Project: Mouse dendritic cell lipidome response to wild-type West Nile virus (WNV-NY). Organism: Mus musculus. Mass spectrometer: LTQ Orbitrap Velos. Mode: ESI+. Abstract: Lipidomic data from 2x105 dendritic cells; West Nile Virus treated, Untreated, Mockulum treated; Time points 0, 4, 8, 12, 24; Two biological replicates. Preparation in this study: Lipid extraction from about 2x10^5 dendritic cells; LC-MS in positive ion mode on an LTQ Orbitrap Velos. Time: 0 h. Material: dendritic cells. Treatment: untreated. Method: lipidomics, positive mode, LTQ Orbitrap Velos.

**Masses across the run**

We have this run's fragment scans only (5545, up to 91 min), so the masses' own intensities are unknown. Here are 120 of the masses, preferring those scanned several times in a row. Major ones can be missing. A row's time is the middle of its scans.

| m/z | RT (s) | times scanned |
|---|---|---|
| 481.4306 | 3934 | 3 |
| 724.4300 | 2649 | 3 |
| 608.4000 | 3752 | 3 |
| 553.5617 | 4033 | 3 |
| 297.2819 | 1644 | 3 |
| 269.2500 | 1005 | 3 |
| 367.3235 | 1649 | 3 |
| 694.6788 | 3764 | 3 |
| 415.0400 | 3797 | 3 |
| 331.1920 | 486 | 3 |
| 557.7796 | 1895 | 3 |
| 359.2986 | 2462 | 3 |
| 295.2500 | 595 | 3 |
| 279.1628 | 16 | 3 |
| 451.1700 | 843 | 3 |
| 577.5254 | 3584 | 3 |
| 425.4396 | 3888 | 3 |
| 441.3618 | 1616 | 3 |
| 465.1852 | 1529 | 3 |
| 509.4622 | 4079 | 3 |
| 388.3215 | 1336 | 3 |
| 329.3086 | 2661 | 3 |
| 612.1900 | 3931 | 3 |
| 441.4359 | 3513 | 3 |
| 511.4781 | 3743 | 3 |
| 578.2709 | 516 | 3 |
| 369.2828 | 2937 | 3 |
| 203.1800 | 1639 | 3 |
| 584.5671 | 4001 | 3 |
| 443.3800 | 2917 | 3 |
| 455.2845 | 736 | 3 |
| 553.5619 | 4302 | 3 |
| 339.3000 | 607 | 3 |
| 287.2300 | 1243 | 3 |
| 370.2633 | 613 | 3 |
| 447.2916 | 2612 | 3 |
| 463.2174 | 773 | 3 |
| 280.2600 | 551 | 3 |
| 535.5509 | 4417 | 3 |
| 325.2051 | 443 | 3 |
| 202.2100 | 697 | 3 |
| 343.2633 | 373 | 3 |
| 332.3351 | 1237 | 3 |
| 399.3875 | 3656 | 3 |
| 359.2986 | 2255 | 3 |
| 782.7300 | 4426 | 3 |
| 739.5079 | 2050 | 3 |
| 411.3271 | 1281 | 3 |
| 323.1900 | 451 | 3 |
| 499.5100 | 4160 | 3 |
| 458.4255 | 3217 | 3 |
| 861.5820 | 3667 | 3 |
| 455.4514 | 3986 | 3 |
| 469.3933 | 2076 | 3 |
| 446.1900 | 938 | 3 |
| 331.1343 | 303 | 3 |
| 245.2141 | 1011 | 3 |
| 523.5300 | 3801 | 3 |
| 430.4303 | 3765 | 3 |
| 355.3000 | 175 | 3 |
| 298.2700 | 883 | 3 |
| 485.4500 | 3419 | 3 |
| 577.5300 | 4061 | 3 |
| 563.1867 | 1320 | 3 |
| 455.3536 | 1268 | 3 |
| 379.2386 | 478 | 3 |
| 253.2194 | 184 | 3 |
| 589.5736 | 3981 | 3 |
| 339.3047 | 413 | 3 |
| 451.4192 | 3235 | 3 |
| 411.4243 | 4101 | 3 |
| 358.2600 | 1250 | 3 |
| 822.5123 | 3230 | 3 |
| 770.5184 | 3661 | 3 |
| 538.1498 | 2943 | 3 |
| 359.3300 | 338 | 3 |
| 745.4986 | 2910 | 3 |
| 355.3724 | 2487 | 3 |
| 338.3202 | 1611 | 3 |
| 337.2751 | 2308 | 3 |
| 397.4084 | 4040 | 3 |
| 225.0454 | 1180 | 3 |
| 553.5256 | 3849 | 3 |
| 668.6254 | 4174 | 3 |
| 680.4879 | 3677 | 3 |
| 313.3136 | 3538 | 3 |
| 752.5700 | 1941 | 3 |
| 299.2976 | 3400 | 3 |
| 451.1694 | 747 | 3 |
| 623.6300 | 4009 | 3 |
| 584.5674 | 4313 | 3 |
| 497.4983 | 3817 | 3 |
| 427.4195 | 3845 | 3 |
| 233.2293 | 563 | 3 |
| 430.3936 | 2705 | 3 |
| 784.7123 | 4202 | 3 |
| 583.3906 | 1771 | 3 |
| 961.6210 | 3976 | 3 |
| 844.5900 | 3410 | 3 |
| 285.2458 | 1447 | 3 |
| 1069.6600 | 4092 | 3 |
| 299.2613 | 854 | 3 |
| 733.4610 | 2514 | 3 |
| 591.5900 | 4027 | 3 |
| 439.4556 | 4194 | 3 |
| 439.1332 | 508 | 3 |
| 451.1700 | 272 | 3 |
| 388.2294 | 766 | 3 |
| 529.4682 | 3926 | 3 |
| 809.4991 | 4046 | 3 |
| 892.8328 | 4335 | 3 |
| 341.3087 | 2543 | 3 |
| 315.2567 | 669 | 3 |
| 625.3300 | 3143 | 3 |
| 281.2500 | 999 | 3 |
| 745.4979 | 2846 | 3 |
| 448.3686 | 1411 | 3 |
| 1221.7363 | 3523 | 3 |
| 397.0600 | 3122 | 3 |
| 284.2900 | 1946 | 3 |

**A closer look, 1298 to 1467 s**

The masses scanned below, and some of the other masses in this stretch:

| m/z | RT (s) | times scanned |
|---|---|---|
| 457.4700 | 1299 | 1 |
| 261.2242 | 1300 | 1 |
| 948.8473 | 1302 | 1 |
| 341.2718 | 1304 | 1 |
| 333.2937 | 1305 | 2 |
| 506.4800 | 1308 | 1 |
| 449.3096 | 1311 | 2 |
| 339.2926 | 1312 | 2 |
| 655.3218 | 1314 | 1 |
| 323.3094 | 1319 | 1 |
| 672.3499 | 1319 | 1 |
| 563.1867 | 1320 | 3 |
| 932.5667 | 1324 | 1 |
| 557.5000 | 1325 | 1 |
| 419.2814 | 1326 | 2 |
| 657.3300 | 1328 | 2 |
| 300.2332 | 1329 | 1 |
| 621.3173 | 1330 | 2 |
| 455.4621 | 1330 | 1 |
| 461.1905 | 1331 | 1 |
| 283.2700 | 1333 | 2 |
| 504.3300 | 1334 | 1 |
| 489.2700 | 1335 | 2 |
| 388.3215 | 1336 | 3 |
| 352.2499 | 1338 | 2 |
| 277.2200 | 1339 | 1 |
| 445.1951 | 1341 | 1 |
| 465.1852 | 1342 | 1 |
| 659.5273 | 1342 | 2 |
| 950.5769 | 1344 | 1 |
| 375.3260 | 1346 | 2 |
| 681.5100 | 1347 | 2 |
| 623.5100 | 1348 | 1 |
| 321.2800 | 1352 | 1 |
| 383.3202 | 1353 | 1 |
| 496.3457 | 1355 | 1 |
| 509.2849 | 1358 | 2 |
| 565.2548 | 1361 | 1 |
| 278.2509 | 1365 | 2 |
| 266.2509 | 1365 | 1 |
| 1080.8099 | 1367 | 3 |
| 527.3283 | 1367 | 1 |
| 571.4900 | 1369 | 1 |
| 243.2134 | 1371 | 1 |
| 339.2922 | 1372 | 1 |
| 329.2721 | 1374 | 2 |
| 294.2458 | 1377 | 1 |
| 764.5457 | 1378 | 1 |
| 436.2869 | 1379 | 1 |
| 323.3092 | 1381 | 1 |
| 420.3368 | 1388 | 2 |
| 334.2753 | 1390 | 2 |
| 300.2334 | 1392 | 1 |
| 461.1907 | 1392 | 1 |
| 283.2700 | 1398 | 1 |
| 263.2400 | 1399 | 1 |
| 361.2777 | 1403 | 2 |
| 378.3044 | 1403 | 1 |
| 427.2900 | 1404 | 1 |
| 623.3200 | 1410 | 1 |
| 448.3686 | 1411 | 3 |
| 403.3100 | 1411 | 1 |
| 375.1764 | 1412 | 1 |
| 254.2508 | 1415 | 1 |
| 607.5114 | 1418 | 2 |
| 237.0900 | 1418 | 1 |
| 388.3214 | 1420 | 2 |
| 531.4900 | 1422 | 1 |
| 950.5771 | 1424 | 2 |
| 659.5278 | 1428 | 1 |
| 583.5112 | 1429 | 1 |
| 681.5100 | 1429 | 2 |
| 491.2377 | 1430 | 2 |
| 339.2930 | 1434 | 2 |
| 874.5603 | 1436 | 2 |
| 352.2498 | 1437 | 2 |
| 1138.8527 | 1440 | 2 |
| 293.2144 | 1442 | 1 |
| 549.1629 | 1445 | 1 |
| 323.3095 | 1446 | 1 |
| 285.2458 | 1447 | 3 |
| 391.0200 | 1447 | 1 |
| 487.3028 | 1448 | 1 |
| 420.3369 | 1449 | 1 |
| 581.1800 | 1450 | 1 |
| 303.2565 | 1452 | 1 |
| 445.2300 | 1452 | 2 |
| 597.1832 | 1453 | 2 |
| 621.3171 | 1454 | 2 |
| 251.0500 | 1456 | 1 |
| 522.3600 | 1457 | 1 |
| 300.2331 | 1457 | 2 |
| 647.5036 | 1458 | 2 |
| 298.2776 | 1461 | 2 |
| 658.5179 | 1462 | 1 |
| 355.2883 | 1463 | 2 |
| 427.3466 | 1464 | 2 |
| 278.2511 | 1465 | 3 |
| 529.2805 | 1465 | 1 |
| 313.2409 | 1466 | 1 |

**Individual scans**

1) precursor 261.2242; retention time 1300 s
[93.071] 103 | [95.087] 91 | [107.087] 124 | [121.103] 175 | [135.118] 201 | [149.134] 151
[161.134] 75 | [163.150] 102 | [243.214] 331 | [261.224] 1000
A weak lead: FA 18:3, C18H30O2, [M+H-H2O]+. Estimated probability 0.53.
Peak assignments:
  m/z 93.071 C7H9+
  m/z 95.087 C7H11+
  m/z 107.087 C8H11+
  m/z 121.103 C9H13+
  m/z 135.118 C10H15+
  m/z 149.134 C11H17+
  m/z 161.134 C12H17+
  m/z 163.150 C12H19+ (C6H10O lost)
  m/z 243.214 C18H27+ (H2O lost)
  m/z 261.224 precursor

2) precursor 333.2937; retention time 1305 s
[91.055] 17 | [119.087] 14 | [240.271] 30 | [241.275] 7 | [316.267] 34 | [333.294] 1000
Composition C21H37N2O+; not identified further. Estimated probability 0.98.
Peak assignments:
  m/z 91.055 C7H7+
  m/z 119.087 C9H11+
  m/z 240.271 C16H34N+ (C5H3NO lost)
  m/z 316.267 C21H34NO+ (NH3 lost)
  m/z 333.294 precursor

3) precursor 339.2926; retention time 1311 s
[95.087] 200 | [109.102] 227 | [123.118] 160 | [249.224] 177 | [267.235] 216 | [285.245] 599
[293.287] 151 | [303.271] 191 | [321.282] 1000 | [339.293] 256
Composition C21H39O3+; not identified further. Estimated probability 0.98.
Peak assignments:
  m/z 95.087 C7H11+
  m/z 109.102 C8H13+
  m/z 123.118 C9H15+
  m/z 249.224 C17H29O+ (C4H10O2 lost)
  m/z 267.235 C17H31O2+ (C4H8O lost)
  m/z 285.245 C17H33O3+ (C4H6 lost)
  m/z 293.287 C20H37O+ (CH2O2 lost)
  m/z 303.271 C21H35O+ (2 H2O lost)
  m/z 321.282 C21H37O2+ (H2O lost)
  m/z 339.293 precursor

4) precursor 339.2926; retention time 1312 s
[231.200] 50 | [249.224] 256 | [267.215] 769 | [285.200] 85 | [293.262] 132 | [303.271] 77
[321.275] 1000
Composition C21H39O3+; not identified further. A better scan would help confirm this. Much of the strong signal is not assigned to this ion.

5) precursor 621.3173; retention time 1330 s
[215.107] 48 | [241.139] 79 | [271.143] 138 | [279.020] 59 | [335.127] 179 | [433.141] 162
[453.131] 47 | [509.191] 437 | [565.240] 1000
Composition C33H51O7P2+; not identified further. A better scan would help confirm this.

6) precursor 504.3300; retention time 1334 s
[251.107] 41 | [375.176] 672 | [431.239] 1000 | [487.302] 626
Ion formula probably C29H47NO4P+. Estimated probability 0.59.
Possible structures for C29H43O4P [M+NH4]+ (probability):
  CC(C)(C)c1cc2c(c(C(C)(C)C)c1)OP(=O)(O)Oc1c(cc(C(C)(C)C)cc1C(C)(C)C)C2: 0.47
  something else: 0.53
Peak assignments:
  m/z 375.176 C21H28O4P+
  m/z 431.239 C25H36O4P+ (C4H11N lost)
  m/z 487.302 C29H44O4P+ (NH3 lost)

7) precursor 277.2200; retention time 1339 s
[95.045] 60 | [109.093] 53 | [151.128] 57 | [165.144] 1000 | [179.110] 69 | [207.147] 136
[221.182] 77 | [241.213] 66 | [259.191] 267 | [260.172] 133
Ion formula probably C18H29O2+. A better scan would help confirm this. Much of the strong signal is not assigned to this ion.

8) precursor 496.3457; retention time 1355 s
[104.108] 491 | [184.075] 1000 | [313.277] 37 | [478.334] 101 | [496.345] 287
Composition C24H51NO7P+; not identified further. Estimated probability 0.99. Likely class: Glycerophospholipids.
Peak assignments:
  m/z 104.108 C5H14NO+
  m/z 184.075 C5H15NO4P+
  m/z 478.334 C24H49NO6P+ (H2O lost)
  m/z 496.345 precursor

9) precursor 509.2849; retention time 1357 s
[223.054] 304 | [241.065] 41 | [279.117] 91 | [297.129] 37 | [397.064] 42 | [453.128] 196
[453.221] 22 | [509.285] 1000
C29H43NaO4P+; most likely C29H43O4P as [M+Na]+. No structure assigned. This ion alone may not settle the call. Estimated probability 0.83.
Peak assignments:
  m/z 453.221 C25H35NaO4P+ (C4H8 lost)
  m/z 509.285 precursor

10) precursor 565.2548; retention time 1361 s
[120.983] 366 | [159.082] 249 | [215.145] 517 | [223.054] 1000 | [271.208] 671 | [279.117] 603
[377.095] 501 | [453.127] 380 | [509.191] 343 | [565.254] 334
Ion formula probably C29H43O7P2+. Estimated probability 0.55.
Peak assignments:
  m/z 159.082 C11H11O+
  m/z 215.145 C15H19O+
  m/z 271.208 C19H27O+
  m/z 377.095 C15H23O7P2+
  m/z 453.127 C21H27O7P2+
  m/z 509.191 C25H35O7P2+ (C4H8 lost)
  m/z 565.254 precursor

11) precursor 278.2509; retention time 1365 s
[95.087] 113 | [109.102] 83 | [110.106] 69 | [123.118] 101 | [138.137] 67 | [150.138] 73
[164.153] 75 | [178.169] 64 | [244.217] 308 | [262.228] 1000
Composition C18H32NO+; not identified further. A better scan would help confirm this.

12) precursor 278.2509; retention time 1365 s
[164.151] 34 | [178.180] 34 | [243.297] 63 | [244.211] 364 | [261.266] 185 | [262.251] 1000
Ion formula probably C18H32NO+. A better scan would help confirm this.

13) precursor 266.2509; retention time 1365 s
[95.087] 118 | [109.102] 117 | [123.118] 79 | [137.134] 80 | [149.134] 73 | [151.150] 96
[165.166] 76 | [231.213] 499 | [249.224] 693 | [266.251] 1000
Composition C17H32NO+; not identified further. Estimated probability 0.96.
Peak assignments:
  m/z 95.087 C7H11+
  m/z 109.102 C8H13+
  m/z 123.118 C9H15+
  m/z 137.134 C10H17+
  m/z 149.134 C11H17+
  m/z 151.150 C11H19+
  m/z 165.166 C12H21+
  m/z 231.213 C17H27+ (H2O + NH3 lost)
  m/z 249.224 C17H29O+ (NH3 lost)
  m/z 266.251 precursor

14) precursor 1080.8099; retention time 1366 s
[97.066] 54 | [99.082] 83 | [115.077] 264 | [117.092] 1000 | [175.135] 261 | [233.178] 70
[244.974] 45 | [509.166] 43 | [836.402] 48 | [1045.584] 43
C54H114NO19+; most likely C54H110O19 as [M+NH4]+. No structure assigned. A better scan would help confirm this. Estimated probability 0.75.
Possible structures for C54H110O19 [M+NH4]+ (probability):
  CC(O)COC(C)COC(C)COC(C)COC(C)COC(C)COC(C)COC(C)COC(C)COC(C)COC(C)COC(C)COC(C)COC(C)COC(C)COC(C)COC(C)COC(C)CO: 0.32
  something else: 0.68
Peak assignments:
  m/z 97.066 C6H9O+
  m/z 99.082 C6H11O+
  m/z 115.077 C6H11O2+
  m/z 117.092 C6H13O2+
  m/z 175.135 C9H19O3+
  m/z 233.178 C12H25O4+

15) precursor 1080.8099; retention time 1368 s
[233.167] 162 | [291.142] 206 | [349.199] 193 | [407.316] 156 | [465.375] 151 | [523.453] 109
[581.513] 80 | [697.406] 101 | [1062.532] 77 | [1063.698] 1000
Ion formula probably C54H114NO19+. A better scan would help confirm this. Much of the strong signal is not assigned to this ion.

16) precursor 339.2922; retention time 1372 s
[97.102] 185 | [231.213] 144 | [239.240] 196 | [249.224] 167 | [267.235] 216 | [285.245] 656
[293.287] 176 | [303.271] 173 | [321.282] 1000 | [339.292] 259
Composition C21H39O3+; not identified further. Estimated probability 0.98.
Peak assignments:
  m/z 97.102 C7H13+
  m/z 239.240 C16H31O+
  m/z 249.224 C17H29O+ (C4H10O2 lost)
  m/z 267.235 C17H31O2+ (C4H8O lost)
  m/z 285.245 C17H33O3+ (C4H6 lost)
  m/z 293.287 C20H37O+ (CH2O2 lost)
  m/z 303.271 C21H35O+ (2 H2O lost)
  m/z 321.282 C21H37O2+ (H2O lost)
  m/z 339.292 precursor

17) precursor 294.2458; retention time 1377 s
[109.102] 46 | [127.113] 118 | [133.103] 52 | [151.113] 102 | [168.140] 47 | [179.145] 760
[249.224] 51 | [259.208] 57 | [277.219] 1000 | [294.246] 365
Composition C18H32NO2+; not identified further. Estimated probability 0.99.
Peak assignments:
  m/z 109.102 C8H13+
  m/z 127.113 C8H15O+
  m/z 133.103 C10H13+
  m/z 151.113 C10H15O+
  m/z 168.140 C10H18NO+
  m/z 179.145 C12H19O+
  m/z 249.224 C17H29O+ (CH3NO lost)
  m/z 259.208 C18H27O+ (H2O + NH3 lost)
  m/z 277.219 C18H29O2+ (NH3 lost)
  m/z 294.246 precursor

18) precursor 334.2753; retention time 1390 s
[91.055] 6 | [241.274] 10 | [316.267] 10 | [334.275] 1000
Ion formula probably C21H36NO2+. Estimated probability 0.78.
Peak assignments:
  m/z 91.055 C7H7+
  m/z 316.267 C21H34NO+ (H2O lost)
  m/z 334.275 precursor

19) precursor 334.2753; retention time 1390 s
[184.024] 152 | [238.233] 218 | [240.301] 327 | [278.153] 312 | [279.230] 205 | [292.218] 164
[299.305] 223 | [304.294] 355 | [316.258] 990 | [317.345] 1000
Ion formula probably C21H36NO2+. A better scan would help confirm this.

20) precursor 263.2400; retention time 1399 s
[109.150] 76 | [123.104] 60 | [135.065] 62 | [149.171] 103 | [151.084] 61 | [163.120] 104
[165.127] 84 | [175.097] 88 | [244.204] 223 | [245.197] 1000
Ion formula probably C18H31O+. A better scan would help confirm this. Much of the strong signal is not assigned to this ion.

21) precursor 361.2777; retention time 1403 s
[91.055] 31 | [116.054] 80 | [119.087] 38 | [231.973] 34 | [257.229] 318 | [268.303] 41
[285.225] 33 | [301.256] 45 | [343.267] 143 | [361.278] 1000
C23H37O3+; most likely C23H36O3 as [M+H]+. No structure assigned. Estimated probability 0.76.
Peak assignments:
  m/z 91.055 C7H7+
  m/z 119.087 C9H11+
  m/z 257.229 C19H29+
  m/z 285.225 C20H29O+ (C3H8O2 lost)
  m/z 301.256 C21H33O+ (C2H4O2 lost)
  m/z 343.267 C23H35O2+ (H2O lost)
  m/z 361.278 precursor

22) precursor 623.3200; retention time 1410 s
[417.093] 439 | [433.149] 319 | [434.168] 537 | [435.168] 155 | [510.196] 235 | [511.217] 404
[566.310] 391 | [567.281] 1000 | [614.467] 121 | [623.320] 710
Ion formula probably C33H51O7P2+. What was isolated is the M+2 isotope of that ion. Estimated probability 0.62.

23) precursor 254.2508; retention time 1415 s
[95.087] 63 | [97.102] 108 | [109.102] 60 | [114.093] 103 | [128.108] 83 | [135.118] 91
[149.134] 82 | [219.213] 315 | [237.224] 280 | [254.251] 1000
C16H32NO+; most likely C16H31NO as [M+H]+. No structure assigned. A better scan would help confirm this. Estimated probability 0.73.
Peak assignments:
  m/z 95.087 C7H11+
  m/z 97.102 C7H13+
  m/z 109.102 C8H13+
  m/z 114.093 C6H12NO+
  m/z 128.108 C7H14NO+
  m/z 135.118 C10H15+
  m/z 219.213 C16H27+ (H2O + NH3 lost)
  m/z 237.224 C16H29O+ (NH3 lost)
  m/z 254.251 precursor

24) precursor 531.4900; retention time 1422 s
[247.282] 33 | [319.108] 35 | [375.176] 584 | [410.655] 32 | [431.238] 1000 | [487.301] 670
Ion formula probably C34H63N2O2+. This ion alone may not settle the call. Much of the strong signal is not assigned to this ion.

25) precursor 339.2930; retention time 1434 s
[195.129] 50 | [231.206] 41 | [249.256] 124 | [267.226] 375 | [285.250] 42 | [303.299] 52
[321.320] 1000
Composition C21H39O3+; not identified further. A better scan would help confirm this. Much of the strong signal is not assigned to this ion.

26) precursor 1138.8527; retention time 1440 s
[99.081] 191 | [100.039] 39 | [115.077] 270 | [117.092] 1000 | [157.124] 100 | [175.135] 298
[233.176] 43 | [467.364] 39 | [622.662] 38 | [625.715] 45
Tentatively CC(O)COC(C)COC(C)COC(C)COC(C)COC(C)COC(C)COC(C)COC(C)COC(C)COC(C)COC(C)COC(C)COC(C)COC(C)COC(C)COC(C)COC(C)COC(C)CO (C57H116O20, [M+NH4]+). Estimated probability 0.66.
Possible structures for C57H116O20 [M+NH4]+ (probability):
  CC(O)COC(C)COC(C)COC(C)COC(C)COC(C)COC(C)COC(C)COC(C)COC(C)COC(C)COC(C)COC(C)COC(C)COC(C)COC(C)COC(C)COC(C)COC(C)CO: 0.66
  something else: 0.34
Peak assignments:
  m/z 99.081 C6H11O+
  m/z 115.077 C6H11O2+
  m/z 117.092 C6H13O2+
  m/z 157.124 C9H17O2+
  m/z 175.135 C9H19O3+
  m/z 233.176 C12H25O4+

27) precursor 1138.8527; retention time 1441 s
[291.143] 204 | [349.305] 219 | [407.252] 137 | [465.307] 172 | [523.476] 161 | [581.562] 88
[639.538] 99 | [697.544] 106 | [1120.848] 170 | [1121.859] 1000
Composition C57H120NO20+; not identified further. A better scan would help confirm this. Much of the strong signal is not assigned to this ion.

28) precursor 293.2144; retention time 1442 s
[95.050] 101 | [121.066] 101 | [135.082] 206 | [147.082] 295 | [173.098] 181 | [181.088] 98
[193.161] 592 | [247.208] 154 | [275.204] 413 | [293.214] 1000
Composition C18H29O3+; not identified further. Estimated probability 1.00.
Peak assignments:
  m/z 95.050 C6H7O+
  m/z 121.066 C8H9O+
  m/z 135.082 C9H11O+
  m/z 147.082 C10H11O+
  m/z 181.088 C10H13O3+
  m/z 193.161 C13H21O+
  m/z 247.208 C17H27O+ (CH2O2 lost)
  m/z 275.204 C18H27O2+ (H2O lost)
  m/z 293.214 precursor

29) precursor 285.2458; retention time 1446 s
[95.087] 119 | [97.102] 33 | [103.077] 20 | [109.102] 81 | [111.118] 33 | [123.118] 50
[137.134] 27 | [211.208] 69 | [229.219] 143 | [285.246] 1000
A weak lead: MG 14:0, C17H34O4, [M+H-H2O]+. Estimated probability 0.59.
Peak assignments:
  m/z 95.087 C7H11+
  m/z 97.102 C7H13+
  m/z 103.077 C5H11O2+
  m/z 109.102 C8H13+
  m/z 111.118 C8H15+
  m/z 123.118 C9H15+
  m/z 137.134 C10H17+
  m/z 211.208 C14H27O+ (C3H6O2 lost)
  m/z 229.219 C14H29O2+ (C3H4O lost)
  m/z 285.246 precursor

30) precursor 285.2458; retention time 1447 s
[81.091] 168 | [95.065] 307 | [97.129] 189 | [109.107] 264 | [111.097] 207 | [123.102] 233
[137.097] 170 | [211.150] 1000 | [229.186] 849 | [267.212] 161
Composition C17H33O3+; not identified further. A better scan would help confirm this. Much of the strong signal is not assigned to this ion.

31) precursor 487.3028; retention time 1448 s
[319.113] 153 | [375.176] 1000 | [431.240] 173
C29H44O4P+; most likely C29H43O4P as [M+H]+. No structure assigned. A better scan would help confirm this. Estimated probability 0.72.
Possible structures for C29H43O4P [M+H]+ (probability):
  CC(C)(C)c1cc2c(c(C(C)(C)C)c1)OP(=O)(O)Oc1c(cc(C(C)(C)C)cc1C(C)(C)C)C2: 0.38
  CC(C)(C)c1ccc2c(C(C)(C)C)c1Cc1c(C(C)(C)C)ccc(c1C(C)(C)C)OP(=O)(O)O2: 0.03
  COP1(=O)Oc2c(cc(C(C)(C)C)cc2C(C)(C)C)-c2cc(C(C)(C)C)cc(C(C)(C)C)c2O1: 0.03
  CC(C)(C)c1cc2c(c(C(C)(C)C)c1)Cc1c(cc(C(C)(C)C)cc1C(C)(C)C)OP(=O)(O)O2: 0.03
  something else: 0.53
Peak assignments:
  m/z 319.113 C17H20O4P+
  m/z 375.176 C21H28O4P+
  m/z 431.240 C25H36O4P+ (C4H8 lost)

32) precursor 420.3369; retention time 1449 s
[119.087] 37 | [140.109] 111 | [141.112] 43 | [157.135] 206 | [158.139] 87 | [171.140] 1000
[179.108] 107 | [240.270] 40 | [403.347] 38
C22H46NO6+; most likely C22H42O6 as [M+NH4]+. No structure assigned. Estimated probability 0.81.
Possible structures for C22H42O6 [M+NH4]+ (probability):
  Triethylene glycol bis(2-ethylhexanoate), CCCCC(CC)C(=O)OCCOCCOCCOC(=O)C(CC)CCCC: 0.12
  2-[2-(2-octanoyloxyethoxy)ethoxy]ethyl octanoate, CCCCCCCC(=O)OCCOCCOCCOC(=O)CCCCCCC: 0.05
  something else: 0.83
Peak assignments:
  m/z 171.140 C10H19O2+
  m/z 179.108 C11H15O2+
  m/z 240.270 C16H34N+

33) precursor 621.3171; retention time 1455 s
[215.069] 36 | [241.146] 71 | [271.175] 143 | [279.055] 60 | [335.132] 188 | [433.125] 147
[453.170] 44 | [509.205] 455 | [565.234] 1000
Composition C33H51O7P2+; not identified further. A better scan would help confirm this. Much of the strong signal is not assigned to this ion.

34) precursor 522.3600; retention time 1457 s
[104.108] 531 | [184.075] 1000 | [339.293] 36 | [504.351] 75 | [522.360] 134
Composition C26H53NO7P+; not identified further. Estimated probability 1.00.
Peak assignments:
  m/z 104.108 C5H14NO+
  m/z 184.075 C5H15NO4P+
  m/z 504.351 C26H51NO6P+ (H2O lost)
  m/z 522.360 precursor

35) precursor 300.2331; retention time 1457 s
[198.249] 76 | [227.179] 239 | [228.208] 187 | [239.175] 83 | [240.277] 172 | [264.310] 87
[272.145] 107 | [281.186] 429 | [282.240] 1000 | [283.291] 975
Ion formula probably C18H31NNaO+. This ion alone may not settle the call. Much of the strong signal is not assigned to this ion.

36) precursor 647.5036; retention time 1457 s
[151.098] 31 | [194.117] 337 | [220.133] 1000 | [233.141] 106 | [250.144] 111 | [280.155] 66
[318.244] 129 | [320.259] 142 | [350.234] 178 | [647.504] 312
C36H68N2NaO6+; most likely C36H68N2O6 as [M+Na]+. No structure assigned. Estimated probability 0.77.
Peak assignments:
  m/z 194.117 C9H17NNaO2+
  m/z 233.141 C11H21O5+
  m/z 647.504 precursor

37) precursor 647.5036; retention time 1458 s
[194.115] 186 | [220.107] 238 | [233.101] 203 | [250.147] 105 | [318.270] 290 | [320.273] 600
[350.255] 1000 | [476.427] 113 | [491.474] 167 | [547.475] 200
C36H68N2NaO6+; most likely C36H68N2O6 as [M+Na]+. No structure assigned. A better scan would help confirm this. Estimated probability 0.72.
Peak assignments:
  m/z 194.115 C9H17NNaO2+
  m/z 476.427 C34H54N+

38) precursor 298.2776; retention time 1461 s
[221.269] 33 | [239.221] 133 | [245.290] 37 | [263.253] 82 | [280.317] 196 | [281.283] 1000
Ion formula probably C18H36NO2+. A better scan would help confirm this. Much of the strong signal is not assigned to this ion.

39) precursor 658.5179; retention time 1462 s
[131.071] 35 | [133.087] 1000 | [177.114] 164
C33H72NO11+; most likely C33H68O11 as [M+NH4]+. No structure assigned. Estimated probability 0.97.
Possible structures for C33H68O11 [M+NH4]+ (probability):
  CC(C)CCCCCCCCCCOCCOCCOCCOCCOCCOCCOCCOCCOCCOCCO: 0.24
  C13-Alcohol-10-ethoxylate, CCCCCCCCCCCCCOCCOCCOCCOCCOCCOCCOCCOCCOCCOCCO: 0.20
  something else: 0.56
Peak assignments:
  m/z 133.087 C6H13O3+
  m/z 177.114 C8H17O4+

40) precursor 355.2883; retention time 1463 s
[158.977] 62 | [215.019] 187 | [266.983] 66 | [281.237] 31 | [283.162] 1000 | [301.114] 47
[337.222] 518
Composition C21H39O4+; not identified further. A better scan would help confirm this. Much of the strong signal is not assigned to this ion.

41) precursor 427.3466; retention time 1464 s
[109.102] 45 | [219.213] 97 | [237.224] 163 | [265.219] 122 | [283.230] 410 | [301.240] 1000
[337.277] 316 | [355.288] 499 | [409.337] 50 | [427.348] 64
Ion formula probably C25H47O5+. A better scan would help confirm this. Estimated probability 0.73.
Peak assignments:
  m/z 109.102 C8H13+
  m/z 219.213 C16H27+
  m/z 237.224 C16H29O+
  m/z 265.219 C17H29O2+
  m/z 283.230 C17H31O3+
  m/z 301.240 C17H33O4+
  m/z 337.277 C21H37O3+ (C4H10O2 lost)
  m/z 355.288 C21H39O4+ (C4H8O lost)
  m/z 409.337 C25H45O4+ (H2O lost)
  m/z 427.348 precursor

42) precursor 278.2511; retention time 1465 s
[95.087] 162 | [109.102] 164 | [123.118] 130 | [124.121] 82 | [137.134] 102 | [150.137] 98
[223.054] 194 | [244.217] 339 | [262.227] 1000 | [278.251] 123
Ion formula probably C18H32NO+. A better scan would help confirm this.

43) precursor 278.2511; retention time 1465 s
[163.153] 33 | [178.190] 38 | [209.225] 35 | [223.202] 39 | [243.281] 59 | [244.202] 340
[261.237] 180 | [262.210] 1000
Ion formula probably C18H32NO+. A better scan would help confirm this. Much of the strong signal is not assigned to this ion.

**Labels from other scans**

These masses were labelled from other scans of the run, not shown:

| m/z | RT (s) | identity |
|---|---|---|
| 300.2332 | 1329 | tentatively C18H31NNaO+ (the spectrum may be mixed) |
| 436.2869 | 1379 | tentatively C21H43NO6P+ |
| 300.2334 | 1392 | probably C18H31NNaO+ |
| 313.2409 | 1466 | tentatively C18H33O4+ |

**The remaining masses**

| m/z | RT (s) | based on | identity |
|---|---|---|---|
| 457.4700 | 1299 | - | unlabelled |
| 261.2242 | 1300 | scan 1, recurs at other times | tentatively FA 18:3, C18H30O2 [M+H-H2O]+ (perhaps background, or a peak's tail) |
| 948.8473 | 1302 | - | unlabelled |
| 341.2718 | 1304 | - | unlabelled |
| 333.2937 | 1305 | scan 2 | C21H37N2O+ |
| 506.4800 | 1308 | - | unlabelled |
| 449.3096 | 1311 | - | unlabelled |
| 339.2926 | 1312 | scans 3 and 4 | C21H39O3+ |
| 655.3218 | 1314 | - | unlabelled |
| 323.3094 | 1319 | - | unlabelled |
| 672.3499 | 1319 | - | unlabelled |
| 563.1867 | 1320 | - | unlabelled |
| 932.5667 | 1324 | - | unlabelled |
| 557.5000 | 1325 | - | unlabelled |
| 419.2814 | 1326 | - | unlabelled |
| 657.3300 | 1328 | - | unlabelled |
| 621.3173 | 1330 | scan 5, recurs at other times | probably C33H51O7P2+ (perhaps background, or a peak's tail) |
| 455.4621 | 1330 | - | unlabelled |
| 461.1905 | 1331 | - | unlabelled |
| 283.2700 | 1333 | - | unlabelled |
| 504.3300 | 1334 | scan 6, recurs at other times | tentatively C29H47NO4P+ (perhaps background, or a peak's tail) |
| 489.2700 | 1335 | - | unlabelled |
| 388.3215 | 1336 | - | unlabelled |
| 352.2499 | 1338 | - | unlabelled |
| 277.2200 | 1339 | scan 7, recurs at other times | tentatively C18H29O2+ (the spectrum may be mixed) (perhaps background, or a peak's tail) |
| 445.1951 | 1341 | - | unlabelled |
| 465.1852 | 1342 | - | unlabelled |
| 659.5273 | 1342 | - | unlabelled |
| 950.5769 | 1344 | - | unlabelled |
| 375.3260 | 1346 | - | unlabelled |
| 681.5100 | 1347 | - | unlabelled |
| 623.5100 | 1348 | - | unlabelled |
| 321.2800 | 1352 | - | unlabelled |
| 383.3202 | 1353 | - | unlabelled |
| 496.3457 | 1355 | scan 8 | C24H51NO7P+ |
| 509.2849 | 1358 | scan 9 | probably C29H43O4P [M+Na]+ |
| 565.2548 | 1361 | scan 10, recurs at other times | tentatively C29H43O7P2+ (perhaps background, or a peak's tail) |
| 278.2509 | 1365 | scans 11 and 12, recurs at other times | probably C18H32NO+ (perhaps background, or a peak's tail) |
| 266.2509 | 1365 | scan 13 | C17H32NO+ |
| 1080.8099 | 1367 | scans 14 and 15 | probably C54H110O19 [M+NH4]+ |
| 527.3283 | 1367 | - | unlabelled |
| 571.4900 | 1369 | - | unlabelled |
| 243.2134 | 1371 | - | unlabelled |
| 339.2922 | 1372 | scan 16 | C21H39O3+ |
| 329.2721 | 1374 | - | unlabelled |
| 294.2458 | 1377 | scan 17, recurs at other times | C18H32NO2+ (perhaps background, or a peak's tail) |
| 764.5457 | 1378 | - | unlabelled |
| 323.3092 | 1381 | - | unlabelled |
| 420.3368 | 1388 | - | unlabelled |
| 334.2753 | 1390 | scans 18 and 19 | tentatively C21H36NO2+ |
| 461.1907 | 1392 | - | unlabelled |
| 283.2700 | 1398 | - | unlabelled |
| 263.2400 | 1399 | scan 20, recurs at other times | tentatively C18H31O+ (the spectrum may be mixed) (perhaps background, or a peak's tail) |
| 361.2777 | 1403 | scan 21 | probably C23H36O3 [M+H]+ |
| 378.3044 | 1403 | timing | probably [M+NH4]+ of the molecule that gives 361.2777 (C23H36O3) |
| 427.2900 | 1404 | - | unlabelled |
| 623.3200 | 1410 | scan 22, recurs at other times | perhaps an isotope peak of C33H51O7P2+ (perhaps background, or a peak's tail) |
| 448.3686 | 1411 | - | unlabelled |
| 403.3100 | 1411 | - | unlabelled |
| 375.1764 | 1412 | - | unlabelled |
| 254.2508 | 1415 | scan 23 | probably C16H31NO [M+H]+ |
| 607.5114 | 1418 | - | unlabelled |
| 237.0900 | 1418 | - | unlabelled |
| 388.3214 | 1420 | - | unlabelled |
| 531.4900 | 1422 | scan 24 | tentatively C34H63N2O2+ (the spectrum may be mixed) |
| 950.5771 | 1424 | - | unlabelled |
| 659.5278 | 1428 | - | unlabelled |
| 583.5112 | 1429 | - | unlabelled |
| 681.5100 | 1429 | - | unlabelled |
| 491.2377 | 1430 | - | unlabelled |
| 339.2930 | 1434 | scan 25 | probably C21H39O3+ (the spectrum may be mixed) |
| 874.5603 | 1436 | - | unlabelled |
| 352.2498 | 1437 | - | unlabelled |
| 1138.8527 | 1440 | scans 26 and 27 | tentatively CC(O)COC(C)COC(C)COC(C)COC(C)COC(C)COC(C)COC(C)COC(C)COC(C)COC(C)COC(C)COC(C)COC(C)COC(C)COC(C)COC(C)COC(C)COC(C)CO, C57H116O20 [M+NH4]+, usually a lab contaminant |
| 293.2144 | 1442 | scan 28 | C18H29O3+ |
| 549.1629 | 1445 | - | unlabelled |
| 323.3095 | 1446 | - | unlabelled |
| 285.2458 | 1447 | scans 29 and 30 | tentatively MG 14:0, C17H34O4 [M+H-H2O]+ |
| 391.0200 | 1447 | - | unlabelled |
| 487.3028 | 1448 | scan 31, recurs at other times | probably C29H43O4P [M+H]+ (perhaps background, or a peak's tail) |
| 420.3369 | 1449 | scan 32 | probably C22H42O6 [M+NH4]+ |
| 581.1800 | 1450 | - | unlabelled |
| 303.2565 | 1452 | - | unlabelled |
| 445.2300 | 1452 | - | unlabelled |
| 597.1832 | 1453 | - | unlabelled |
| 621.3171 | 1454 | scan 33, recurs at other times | probably C33H51O7P2+ (the spectrum may be mixed) (perhaps background, or a peak's tail) |
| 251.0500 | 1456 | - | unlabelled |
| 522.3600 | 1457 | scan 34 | C26H53NO7P+ |
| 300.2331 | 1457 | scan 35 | tentatively C18H31NNaO+ (the spectrum may be mixed) |
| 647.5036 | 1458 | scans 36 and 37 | probably C36H68N2O6 [M+Na]+ |
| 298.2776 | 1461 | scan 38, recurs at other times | tentatively C18H36NO2+ (the spectrum may be mixed) (perhaps background, or a peak's tail) |
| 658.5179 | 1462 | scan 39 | probably C33H68O11 [M+NH4]+ |
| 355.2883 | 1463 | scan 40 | probably C21H39O4+ (the spectrum may be mixed) |
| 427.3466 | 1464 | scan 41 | tentatively C25H47O5+ |
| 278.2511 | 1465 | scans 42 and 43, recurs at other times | tentatively C18H32NO+ (perhaps background, or a peak's tail) |
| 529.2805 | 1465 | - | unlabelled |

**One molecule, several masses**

- At 1403 s, 2 masses probably come from one molecule, C23H36O3: 361.2777 [M+H]+ and 378.3044 [M+NH4]+.